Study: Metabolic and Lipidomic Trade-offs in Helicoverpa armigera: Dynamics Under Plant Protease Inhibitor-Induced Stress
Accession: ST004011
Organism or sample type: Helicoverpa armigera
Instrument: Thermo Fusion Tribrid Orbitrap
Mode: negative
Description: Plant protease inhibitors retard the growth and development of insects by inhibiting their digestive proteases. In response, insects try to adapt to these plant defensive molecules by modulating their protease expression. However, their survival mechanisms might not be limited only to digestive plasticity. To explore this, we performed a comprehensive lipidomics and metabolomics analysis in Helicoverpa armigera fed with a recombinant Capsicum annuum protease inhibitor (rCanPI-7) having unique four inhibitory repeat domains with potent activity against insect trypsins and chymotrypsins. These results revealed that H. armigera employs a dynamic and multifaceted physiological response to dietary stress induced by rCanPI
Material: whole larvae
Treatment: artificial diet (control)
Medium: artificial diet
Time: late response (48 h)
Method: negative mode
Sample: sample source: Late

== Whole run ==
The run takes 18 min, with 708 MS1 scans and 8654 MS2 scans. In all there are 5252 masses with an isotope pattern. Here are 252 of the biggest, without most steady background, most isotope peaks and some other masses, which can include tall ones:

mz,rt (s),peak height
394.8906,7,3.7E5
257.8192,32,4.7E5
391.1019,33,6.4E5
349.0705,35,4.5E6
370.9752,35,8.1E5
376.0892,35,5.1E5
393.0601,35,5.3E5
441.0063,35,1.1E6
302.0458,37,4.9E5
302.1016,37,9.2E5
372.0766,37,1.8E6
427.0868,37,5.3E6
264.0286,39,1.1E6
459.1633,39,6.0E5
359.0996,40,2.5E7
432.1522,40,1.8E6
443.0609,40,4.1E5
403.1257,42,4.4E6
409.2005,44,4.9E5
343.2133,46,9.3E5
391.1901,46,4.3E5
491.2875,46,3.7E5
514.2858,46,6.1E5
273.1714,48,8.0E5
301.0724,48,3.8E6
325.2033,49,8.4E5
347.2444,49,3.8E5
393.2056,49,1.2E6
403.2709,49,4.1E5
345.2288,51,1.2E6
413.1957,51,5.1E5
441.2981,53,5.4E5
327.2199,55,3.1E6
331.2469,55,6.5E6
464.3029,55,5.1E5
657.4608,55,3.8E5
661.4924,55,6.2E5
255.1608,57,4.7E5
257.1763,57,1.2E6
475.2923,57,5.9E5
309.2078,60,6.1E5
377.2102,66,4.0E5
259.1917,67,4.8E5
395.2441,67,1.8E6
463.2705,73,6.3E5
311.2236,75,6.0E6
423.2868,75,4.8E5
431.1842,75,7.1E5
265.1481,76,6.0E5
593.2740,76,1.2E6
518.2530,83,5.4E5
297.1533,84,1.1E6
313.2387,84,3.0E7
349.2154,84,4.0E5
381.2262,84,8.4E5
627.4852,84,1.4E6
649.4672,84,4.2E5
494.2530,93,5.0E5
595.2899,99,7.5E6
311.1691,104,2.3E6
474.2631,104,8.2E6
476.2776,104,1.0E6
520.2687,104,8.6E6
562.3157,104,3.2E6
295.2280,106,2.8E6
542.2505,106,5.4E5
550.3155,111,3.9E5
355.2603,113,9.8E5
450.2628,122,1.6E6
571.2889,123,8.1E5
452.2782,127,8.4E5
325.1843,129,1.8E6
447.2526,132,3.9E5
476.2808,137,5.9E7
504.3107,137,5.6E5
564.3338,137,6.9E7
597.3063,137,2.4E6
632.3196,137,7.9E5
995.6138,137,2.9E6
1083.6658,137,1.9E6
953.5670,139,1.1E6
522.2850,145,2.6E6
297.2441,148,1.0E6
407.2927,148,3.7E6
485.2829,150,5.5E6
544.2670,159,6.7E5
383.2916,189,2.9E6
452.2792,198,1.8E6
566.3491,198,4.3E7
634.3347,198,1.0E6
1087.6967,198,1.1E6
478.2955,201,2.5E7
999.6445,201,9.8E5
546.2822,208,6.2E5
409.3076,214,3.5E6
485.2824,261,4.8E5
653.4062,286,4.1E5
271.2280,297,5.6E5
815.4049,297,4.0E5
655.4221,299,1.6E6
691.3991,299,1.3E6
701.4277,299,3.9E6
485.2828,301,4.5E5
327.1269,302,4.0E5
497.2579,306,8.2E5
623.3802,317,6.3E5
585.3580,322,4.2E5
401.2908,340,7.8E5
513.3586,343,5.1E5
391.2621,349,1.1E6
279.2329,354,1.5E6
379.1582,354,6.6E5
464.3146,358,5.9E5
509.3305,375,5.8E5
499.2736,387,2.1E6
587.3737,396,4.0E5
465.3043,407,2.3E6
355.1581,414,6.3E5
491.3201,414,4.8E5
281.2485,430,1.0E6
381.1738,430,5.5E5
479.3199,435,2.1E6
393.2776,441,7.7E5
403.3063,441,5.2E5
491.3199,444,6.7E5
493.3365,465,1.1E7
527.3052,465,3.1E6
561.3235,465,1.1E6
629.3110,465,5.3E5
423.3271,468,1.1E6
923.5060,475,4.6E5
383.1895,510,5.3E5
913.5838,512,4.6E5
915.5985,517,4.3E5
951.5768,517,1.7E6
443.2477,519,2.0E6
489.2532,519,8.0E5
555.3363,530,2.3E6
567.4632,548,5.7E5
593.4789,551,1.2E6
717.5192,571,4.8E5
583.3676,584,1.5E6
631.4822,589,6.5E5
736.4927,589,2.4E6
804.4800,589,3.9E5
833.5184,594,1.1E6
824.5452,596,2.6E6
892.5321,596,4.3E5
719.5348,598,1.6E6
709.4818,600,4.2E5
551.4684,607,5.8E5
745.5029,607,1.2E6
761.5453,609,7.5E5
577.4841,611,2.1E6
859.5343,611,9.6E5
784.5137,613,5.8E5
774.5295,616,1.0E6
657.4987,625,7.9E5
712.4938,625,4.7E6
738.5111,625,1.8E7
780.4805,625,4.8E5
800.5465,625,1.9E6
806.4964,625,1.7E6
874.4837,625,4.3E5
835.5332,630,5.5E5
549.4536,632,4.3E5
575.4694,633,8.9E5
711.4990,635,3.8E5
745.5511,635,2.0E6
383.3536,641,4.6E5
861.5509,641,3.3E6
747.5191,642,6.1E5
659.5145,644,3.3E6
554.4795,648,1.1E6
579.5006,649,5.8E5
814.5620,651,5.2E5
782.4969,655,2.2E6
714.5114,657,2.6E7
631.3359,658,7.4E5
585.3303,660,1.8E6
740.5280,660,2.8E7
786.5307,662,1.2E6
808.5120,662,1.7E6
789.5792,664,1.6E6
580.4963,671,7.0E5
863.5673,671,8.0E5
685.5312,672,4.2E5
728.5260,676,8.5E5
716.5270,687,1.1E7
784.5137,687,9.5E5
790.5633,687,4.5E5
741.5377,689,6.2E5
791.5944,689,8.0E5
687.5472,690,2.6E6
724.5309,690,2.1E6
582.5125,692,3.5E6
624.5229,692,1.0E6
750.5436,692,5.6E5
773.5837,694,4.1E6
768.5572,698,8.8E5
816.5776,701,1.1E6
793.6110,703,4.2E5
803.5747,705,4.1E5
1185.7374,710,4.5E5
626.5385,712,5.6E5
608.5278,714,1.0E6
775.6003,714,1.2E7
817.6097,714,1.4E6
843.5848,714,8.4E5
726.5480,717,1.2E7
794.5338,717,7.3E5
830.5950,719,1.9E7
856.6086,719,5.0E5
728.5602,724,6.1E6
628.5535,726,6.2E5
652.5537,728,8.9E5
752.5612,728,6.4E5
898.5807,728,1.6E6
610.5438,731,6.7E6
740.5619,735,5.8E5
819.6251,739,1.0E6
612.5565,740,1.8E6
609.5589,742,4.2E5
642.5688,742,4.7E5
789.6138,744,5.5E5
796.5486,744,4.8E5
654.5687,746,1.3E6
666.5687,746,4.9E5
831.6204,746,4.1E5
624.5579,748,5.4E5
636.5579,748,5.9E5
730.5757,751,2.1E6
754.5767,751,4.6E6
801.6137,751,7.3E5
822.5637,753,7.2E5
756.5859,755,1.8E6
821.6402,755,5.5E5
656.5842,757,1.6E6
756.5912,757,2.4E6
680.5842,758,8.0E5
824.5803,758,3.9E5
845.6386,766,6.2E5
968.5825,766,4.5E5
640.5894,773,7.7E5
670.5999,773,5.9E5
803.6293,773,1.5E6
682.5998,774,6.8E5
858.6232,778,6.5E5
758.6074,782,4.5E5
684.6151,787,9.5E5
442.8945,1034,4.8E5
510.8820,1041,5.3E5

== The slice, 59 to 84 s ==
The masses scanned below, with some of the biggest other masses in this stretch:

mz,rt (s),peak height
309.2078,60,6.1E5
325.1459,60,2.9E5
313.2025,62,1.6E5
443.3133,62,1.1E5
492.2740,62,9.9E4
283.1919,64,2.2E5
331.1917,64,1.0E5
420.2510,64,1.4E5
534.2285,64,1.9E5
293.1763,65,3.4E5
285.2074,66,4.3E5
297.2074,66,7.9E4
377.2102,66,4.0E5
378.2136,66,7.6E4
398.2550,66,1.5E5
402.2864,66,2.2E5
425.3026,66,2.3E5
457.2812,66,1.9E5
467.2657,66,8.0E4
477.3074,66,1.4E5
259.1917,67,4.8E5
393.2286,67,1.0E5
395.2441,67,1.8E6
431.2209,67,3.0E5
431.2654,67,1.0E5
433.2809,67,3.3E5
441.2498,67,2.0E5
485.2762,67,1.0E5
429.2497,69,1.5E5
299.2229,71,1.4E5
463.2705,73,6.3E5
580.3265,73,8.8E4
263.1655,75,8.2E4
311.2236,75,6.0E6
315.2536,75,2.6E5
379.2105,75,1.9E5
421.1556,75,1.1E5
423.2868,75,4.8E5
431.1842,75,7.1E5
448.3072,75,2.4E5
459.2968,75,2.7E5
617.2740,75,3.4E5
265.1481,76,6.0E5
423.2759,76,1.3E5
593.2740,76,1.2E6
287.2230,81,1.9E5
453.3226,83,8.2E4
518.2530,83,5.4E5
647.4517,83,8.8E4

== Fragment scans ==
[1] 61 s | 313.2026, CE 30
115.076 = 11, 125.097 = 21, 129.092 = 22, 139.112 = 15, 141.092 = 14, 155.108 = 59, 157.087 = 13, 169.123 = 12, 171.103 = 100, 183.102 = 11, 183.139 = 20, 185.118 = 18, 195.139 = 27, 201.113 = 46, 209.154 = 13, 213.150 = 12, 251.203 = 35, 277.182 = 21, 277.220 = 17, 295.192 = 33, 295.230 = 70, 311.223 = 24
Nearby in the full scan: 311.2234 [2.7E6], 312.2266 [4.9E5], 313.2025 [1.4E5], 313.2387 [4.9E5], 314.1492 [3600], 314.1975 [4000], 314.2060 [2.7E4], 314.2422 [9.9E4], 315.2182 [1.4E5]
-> C17H29O5-; most likely C17H30O5 as [M-H]-. No structure assigned. Estimated probability 0.94.

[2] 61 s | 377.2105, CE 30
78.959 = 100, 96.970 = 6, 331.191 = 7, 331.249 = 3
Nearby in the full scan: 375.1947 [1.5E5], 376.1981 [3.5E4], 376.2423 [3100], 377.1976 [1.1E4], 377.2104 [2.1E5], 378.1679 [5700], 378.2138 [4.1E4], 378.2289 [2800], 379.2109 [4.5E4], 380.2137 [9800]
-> C18H34O6P-; most likely C18H35O6P as [M-H]-. No structure assigned. Estimated probability 0.98.
Structure candidates for C18H35O6P [M-H]-, most likely first: 12-phosphonooxy-(9E)-octadecenoate, CCCCCCC(CC=CCCCCCCCC(=O)O)OP(=O)(O)O: 0.10; phosphono (Z,12R)-12-hydroxyoctadec-9-enoate, CCCCCCC(O)CC=CCCCCCCCC(=O)OP(=O)(O)O: 0.09; not listed: 0.81

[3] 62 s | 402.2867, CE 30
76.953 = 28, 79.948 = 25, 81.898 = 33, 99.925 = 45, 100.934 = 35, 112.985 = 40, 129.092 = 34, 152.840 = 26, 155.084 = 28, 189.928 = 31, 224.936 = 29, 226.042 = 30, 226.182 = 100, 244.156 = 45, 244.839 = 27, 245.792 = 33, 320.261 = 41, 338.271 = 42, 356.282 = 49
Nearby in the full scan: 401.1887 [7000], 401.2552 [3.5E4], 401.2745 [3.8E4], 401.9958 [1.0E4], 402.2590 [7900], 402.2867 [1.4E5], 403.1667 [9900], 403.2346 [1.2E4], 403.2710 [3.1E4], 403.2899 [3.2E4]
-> Ion formula C21H40NO6-; adduct and structure open. Much of the strong signal is not assigned to this ion.

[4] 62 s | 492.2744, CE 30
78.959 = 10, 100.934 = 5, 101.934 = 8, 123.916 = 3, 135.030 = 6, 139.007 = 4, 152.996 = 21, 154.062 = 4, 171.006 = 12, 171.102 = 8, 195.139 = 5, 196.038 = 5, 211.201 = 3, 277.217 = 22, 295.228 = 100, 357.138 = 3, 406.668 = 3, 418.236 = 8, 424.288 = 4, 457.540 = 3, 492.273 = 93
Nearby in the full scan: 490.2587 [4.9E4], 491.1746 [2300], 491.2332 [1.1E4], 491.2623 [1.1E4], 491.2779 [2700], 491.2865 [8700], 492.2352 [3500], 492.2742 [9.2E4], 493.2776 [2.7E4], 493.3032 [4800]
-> Assigned product ions: 295.228 C18H31O3-, 277.217 C18H29O2-, 171.006 C3H8O6P-, 152.996 C3H6O5P-. Tentatively the lipid LPE 18:2;O (C23H44NO8P, [M-H]-). Estimated probability 0.88.

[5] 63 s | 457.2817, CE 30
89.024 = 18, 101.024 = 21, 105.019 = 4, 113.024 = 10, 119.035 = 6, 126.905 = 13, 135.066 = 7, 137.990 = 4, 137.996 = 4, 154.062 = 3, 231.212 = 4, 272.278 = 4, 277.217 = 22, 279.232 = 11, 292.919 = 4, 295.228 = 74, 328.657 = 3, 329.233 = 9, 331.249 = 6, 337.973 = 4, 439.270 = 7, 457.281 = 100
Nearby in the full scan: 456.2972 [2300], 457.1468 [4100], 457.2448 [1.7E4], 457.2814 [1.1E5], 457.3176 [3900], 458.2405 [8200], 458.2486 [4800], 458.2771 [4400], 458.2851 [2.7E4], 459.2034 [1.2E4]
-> C24H41O8-; most likely C24H42O8 as [M-H]-. No structure assigned. Estimated probability 0.95.
Structure candidates for C24H42O8 [M-H]-, most likely first: O=C(O)CCCCCCCC=CCC=CCCCCCOC1OC(CO)C(O)C(O)C1O: 0.19; CC(CCCC=CCC=CCCCCCCCC(=O)O)OC1OC(CO)C(O)C(O)C1O (in silico): 0.04; CCCCCC(C=CC=CCCCCCCCC(=O)O)OC1OC(CO)C(O)C(O)C1O (in silico): 0.03; not listed: 0.74

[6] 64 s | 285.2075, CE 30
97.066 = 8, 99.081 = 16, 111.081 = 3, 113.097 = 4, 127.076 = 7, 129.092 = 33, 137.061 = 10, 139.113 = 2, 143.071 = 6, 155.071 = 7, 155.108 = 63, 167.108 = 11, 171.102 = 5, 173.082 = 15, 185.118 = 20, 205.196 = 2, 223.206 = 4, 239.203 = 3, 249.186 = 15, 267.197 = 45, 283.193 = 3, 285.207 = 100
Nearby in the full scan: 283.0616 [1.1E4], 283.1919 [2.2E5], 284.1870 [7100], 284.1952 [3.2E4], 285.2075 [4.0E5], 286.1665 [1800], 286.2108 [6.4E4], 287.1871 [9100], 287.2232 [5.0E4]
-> Assigned ions: 267.197 C16H27O3-, 155.108 C9H15O2-, 129.092 C7H13O2-. Tentatively the lipid FA 16:1;O2 (C16H30O4, [M-H]-). Estimated probability 0.51.

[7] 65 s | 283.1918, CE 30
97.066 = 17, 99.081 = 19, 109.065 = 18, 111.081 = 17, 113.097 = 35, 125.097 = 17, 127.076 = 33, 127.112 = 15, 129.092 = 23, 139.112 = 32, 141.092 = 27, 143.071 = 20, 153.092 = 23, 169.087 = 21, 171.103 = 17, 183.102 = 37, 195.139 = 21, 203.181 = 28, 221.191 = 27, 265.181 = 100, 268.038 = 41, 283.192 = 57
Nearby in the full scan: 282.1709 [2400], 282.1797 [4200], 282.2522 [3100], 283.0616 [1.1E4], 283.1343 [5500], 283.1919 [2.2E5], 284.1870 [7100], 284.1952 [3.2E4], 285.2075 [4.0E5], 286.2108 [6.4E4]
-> Peaks explained: 265.181 C16H25O3-, 203.181 C15H23-, 183.102 C10H15O3-, 139.112 C9H15O-, 127.076 C7H11O2-, 113.097 C7H13O-. C16H27O4-; most likely C16H28O4 as [M-H]-. No structure assigned. Estimated probability 0.92.

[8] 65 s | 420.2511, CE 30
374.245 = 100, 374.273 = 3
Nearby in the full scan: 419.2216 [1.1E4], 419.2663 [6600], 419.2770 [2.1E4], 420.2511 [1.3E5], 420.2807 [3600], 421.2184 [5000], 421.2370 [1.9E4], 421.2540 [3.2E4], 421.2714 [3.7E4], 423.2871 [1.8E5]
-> Best ion formula, uncertain: C22H34N3O5-. Estimated probability 0.83.

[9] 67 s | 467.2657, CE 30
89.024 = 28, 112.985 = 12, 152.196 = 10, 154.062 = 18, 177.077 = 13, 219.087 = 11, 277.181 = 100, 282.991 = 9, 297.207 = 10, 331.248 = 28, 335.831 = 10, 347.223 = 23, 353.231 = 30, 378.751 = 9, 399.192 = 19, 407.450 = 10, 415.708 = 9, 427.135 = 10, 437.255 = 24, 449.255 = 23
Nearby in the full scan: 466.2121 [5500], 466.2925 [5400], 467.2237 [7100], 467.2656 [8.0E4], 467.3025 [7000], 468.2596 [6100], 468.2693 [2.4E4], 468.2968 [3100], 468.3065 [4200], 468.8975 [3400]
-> Peaks explained: 437.255 C24H37O7-, 331.248 C18H35O5-, 277.181 C17H25O3-, 89.024 C3H5O3-. Best ion formula, uncertain: C25H39O8-. Estimated probability 0.68.

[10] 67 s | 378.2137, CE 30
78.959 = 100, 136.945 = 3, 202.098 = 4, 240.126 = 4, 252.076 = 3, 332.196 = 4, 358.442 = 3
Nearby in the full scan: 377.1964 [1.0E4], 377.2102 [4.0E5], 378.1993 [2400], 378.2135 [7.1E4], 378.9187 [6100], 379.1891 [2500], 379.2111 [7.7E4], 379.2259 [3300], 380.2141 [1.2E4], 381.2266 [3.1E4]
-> Best ion formula, uncertain: C18H34O6P-. The selected precursor is its M+1 isotope peak. Estimated probability 0.78.

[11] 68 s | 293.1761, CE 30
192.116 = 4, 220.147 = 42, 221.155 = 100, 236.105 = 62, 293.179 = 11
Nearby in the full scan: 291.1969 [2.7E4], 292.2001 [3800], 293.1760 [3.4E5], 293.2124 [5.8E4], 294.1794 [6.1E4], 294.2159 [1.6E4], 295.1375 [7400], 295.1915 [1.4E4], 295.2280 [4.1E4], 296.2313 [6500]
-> [M-H]- of C17H26O4; a weak lead is CC(C)(C)C1=CC(O)(CCC(=O)O)C=C(C(C)(C)C)C1=O or something close to it. Estimated probability 0.52. Class: Prenol lipids.
Structure candidates for C17H26O4 [M-H]-, most likely first: CC(C)(C)C1=CC(O)(CCC(=O)O)C=C(C(C)(C)C)C1=O: 0.34; 2-(3,5-ditert-butyl-4-hydroxyphenoxy)propanoic acid, CC(Oc1cc(C(C)(C)C)c(O)c(C(C)(C)C)c1)C(=O)O: 0.10; not listed: 0.56

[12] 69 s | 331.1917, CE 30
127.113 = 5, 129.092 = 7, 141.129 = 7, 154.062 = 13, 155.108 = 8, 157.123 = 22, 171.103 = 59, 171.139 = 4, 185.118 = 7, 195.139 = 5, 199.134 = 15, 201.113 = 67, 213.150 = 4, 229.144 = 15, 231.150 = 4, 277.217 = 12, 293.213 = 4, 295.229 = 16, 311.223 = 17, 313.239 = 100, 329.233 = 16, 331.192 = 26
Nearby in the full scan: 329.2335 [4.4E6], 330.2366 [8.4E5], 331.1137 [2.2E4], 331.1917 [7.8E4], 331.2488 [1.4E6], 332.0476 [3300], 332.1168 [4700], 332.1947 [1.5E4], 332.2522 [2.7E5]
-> Best ion formula, uncertain: C18H28NaO4-. Another ion of the same compound would help confirm this. Estimated probability 0.74. The spectrum may be mixed.

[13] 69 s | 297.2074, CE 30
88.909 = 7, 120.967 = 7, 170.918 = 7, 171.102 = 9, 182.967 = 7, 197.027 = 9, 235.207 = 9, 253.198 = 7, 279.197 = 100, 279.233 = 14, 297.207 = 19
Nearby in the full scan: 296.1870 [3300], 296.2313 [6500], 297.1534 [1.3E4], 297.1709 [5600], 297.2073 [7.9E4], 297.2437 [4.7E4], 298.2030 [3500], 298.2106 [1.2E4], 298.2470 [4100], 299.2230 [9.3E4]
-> Elutes with scan 9, whose fragments include this mass, so it may be a piece broken off in the ion source. From this scan alone: Ion formula C17H29O4-; adduct and structure open. May be an in-source fragment. Estimated probability 0.97.

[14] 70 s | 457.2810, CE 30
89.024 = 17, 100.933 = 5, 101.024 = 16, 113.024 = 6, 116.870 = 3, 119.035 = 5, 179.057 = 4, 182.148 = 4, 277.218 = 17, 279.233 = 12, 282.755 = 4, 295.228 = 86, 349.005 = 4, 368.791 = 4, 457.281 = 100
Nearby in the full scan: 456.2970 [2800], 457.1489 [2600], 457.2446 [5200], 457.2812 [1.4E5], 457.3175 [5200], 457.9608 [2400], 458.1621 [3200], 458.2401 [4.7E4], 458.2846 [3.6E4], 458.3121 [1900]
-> Peaks explained: 295.228 C18H31O3-, 277.218 C18H29O2-, 89.024 C3H5O3-. C24H41O8-; most likely C24H42O8 as [M-H]-. No structure assigned. Estimated probability 0.98.
Structure candidates for C24H42O8 [M-H]-, most likely first: O=C(O)CCCCCCCC=CCC=CCCCCCOC1OC(CO)C(O)C(O)C1O: 0.19; CC(CCCC=CCC=CCCCCCCCC(=O)O)OC1OC(CO)C(O)C(O)C1O (in silico): 0.04; CCCCCC(C=CC=CCCCCCCCC(=O)O)OC1OC(CO)C(O)C(O)C1O (in silico): 0.03; not listed: 0.74

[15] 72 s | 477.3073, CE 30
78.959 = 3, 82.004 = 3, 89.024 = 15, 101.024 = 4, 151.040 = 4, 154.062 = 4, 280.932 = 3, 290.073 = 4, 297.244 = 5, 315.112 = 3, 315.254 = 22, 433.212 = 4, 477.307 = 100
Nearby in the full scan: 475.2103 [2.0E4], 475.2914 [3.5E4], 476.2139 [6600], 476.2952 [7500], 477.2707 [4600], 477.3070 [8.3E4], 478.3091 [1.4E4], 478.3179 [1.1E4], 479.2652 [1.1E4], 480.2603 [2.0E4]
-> Fragment formulas: 315.254 C18H35O4-, 297.244 C18H33O3-, 151.040 C8H7O3-, 89.024 C3H5O3-. C24H45O9-; most likely C24H46O9 as [M-H]-. No structure assigned. Estimated probability 0.96.
Structure candidates for C24H46O9 [M-H]-, most likely first: CC(C(=O)O)C(CCCCCCCCCCCC(C)(C)O)OC1OC(CO)C(O)C(O)C1O: 0.06; CCCCCCCCC(O)C(CCCCCCCC(=O)O)OC1OC(CO)C(O)C(O)C1O (in silico): 0.03; CCCCCCCCC(OC1OC(CO)C(O)C(O)C1O)C(O)CCCCCCCC(=O)O (in silico): 0.03; not listed: 0.88

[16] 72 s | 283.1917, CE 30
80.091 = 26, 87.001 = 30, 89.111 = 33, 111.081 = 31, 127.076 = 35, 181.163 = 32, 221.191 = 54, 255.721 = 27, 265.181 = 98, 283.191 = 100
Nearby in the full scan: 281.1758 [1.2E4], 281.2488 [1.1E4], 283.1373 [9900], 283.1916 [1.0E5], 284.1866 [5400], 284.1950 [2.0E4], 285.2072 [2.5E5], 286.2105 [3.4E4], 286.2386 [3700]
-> Tentatively the lipid FA 16:2;O2 (C16H28O4, [M-H]-). Estimated probability 0.58.

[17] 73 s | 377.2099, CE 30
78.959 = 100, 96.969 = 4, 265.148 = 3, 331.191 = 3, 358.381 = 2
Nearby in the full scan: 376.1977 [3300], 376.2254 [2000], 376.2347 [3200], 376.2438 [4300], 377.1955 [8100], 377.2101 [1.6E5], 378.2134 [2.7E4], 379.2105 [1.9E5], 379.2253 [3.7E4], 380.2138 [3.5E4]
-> C18H34O6P-; most likely C18H35O6P as [M-H]-. No structure assigned. Estimated probability 0.97.
Structure candidates for C18H35O6P [M-H]-, most likely first: 12-phosphonooxy-(9E)-octadecenoate, CCCCCCC(CC=CCCCCCCCC(=O)O)OP(=O)(O)O: 0.10; phosphono (Z,12R)-12-hydroxyoctadec-9-enoate, CCCCCCC(O)CC=CCCCCCCCC(=O)OP(=O)(O)O: 0.09; not listed: 0.81

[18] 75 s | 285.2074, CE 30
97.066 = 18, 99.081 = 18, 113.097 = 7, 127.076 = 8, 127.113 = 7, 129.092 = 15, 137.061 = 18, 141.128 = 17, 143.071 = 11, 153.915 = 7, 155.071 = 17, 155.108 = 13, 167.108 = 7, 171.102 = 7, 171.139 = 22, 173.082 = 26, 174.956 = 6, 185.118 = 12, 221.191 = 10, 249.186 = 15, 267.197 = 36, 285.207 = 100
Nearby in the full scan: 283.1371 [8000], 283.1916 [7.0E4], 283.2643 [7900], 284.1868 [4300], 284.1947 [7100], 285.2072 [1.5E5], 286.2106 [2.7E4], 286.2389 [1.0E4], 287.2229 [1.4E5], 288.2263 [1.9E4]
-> C16H29O4-; most likely C16H30O4 as [M-H]-. No structure assigned. Estimated probability 0.95. Class: Fatty Acyls.

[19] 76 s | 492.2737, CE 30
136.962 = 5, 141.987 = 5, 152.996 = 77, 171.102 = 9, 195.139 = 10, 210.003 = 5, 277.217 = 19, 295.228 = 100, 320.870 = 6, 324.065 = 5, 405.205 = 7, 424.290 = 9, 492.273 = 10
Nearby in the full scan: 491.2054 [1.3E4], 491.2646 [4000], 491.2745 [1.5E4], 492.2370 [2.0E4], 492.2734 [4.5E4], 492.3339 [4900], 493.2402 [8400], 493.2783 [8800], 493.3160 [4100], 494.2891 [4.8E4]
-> Fragment formulas: 295.228 C18H31O3-, 277.217 C18H29O2-, 195.139 C12H19O2-, 152.996 C3H6O5P-. Tentatively the lipid LPE 18:2;O (C23H44NO8P, [M-H]-). Estimated probability 0.87.

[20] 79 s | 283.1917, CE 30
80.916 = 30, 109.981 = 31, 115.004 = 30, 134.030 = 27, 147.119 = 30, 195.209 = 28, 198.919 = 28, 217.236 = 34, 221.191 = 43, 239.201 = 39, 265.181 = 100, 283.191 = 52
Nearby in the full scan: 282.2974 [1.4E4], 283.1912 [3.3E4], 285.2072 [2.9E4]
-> Ion formula C16H27O4-; adduct and structure open. Estimated probability 0.94.

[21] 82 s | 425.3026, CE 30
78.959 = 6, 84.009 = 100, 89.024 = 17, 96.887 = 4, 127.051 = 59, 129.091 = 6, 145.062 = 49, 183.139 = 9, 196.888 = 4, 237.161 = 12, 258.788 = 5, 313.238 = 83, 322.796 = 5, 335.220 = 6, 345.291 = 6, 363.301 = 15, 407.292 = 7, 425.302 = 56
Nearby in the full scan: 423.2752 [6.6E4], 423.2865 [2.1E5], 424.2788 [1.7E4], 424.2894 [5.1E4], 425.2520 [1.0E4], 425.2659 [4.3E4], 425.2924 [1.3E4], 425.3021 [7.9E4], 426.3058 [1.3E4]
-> Best ion formula, uncertain: C23H41N2O5-. A better scan would help confirm this. Estimated probability 0.77.

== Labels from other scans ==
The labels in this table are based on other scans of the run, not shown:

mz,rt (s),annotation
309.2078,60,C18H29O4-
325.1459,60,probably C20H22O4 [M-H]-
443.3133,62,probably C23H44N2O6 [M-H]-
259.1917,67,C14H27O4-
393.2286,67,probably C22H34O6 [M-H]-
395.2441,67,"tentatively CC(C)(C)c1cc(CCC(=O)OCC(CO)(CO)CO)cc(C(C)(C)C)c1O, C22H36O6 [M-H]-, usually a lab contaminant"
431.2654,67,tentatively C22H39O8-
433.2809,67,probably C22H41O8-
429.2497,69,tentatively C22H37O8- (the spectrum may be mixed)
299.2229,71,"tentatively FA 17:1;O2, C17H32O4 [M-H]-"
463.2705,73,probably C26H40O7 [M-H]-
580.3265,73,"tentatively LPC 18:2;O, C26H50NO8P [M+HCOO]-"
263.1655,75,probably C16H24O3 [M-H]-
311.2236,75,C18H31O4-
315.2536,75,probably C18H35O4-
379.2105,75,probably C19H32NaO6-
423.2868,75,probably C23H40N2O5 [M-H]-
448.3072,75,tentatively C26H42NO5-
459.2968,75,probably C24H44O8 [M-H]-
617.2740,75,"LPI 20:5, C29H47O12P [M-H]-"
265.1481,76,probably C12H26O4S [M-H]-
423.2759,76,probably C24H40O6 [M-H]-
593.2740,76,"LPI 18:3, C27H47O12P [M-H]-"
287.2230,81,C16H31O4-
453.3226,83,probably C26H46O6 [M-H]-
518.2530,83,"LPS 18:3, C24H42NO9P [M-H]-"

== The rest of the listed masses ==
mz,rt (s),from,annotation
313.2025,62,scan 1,probably C17H30O5 [M-H]-
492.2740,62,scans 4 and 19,"tentatively LPE 18:2;O, C23H44NO8P [M-H]-"
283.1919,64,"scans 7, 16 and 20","tentatively FA 16:2;O2, C16H28O4 [M-H]-"
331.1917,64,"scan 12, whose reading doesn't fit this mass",not assigned
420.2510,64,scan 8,tentatively C22H34N3O5-
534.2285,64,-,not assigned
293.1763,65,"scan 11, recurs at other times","tentatively CC(C)(C)C1=CC(O)(CCC(=O)O)C=C(C(C)(C)C)C1=O or an isomer, C17H26O4 [M-H]-, usually a lab contaminant (perhaps background, or a peak's tail)"
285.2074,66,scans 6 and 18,"tentatively FA 16:1;O2, C16H30O4 [M-H]-"
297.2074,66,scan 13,C17H29O4-
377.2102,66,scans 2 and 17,probably C18H35O6P [M-H]-
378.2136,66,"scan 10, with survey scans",probably an isotope peak of 377.2102
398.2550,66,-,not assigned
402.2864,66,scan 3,probably C21H40NO6- (the spectrum may be mixed)
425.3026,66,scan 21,tentatively C23H41N2O5-
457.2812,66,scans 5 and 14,probably C24H42O8 [M-H]-
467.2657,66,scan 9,tentatively C25H39O8-
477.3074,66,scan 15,probably C24H46O9 [M-H]-
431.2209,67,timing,"probably [M+Cl]- of the molecule that gives 395.2441 (C22H36O6), usually a lab contaminant"
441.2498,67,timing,"probably [M+HCOO]- of the molecule that gives 395.2441 (C22H36O6), usually a lab contaminant"
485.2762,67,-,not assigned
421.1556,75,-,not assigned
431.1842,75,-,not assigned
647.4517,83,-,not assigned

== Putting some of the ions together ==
- At 67 s, 3 masses probably come from one molecule, tentatively CC(C)(C)c1cc(CCC(=O)OCC(CO)(CO)CO)cc(C(C)(C)C)c1O (C22H36O6), usually a lab contaminant: 395.2441 [M-H]-, 441.2498 [M+HCOO]- and 431.2209 [M+Cl]-.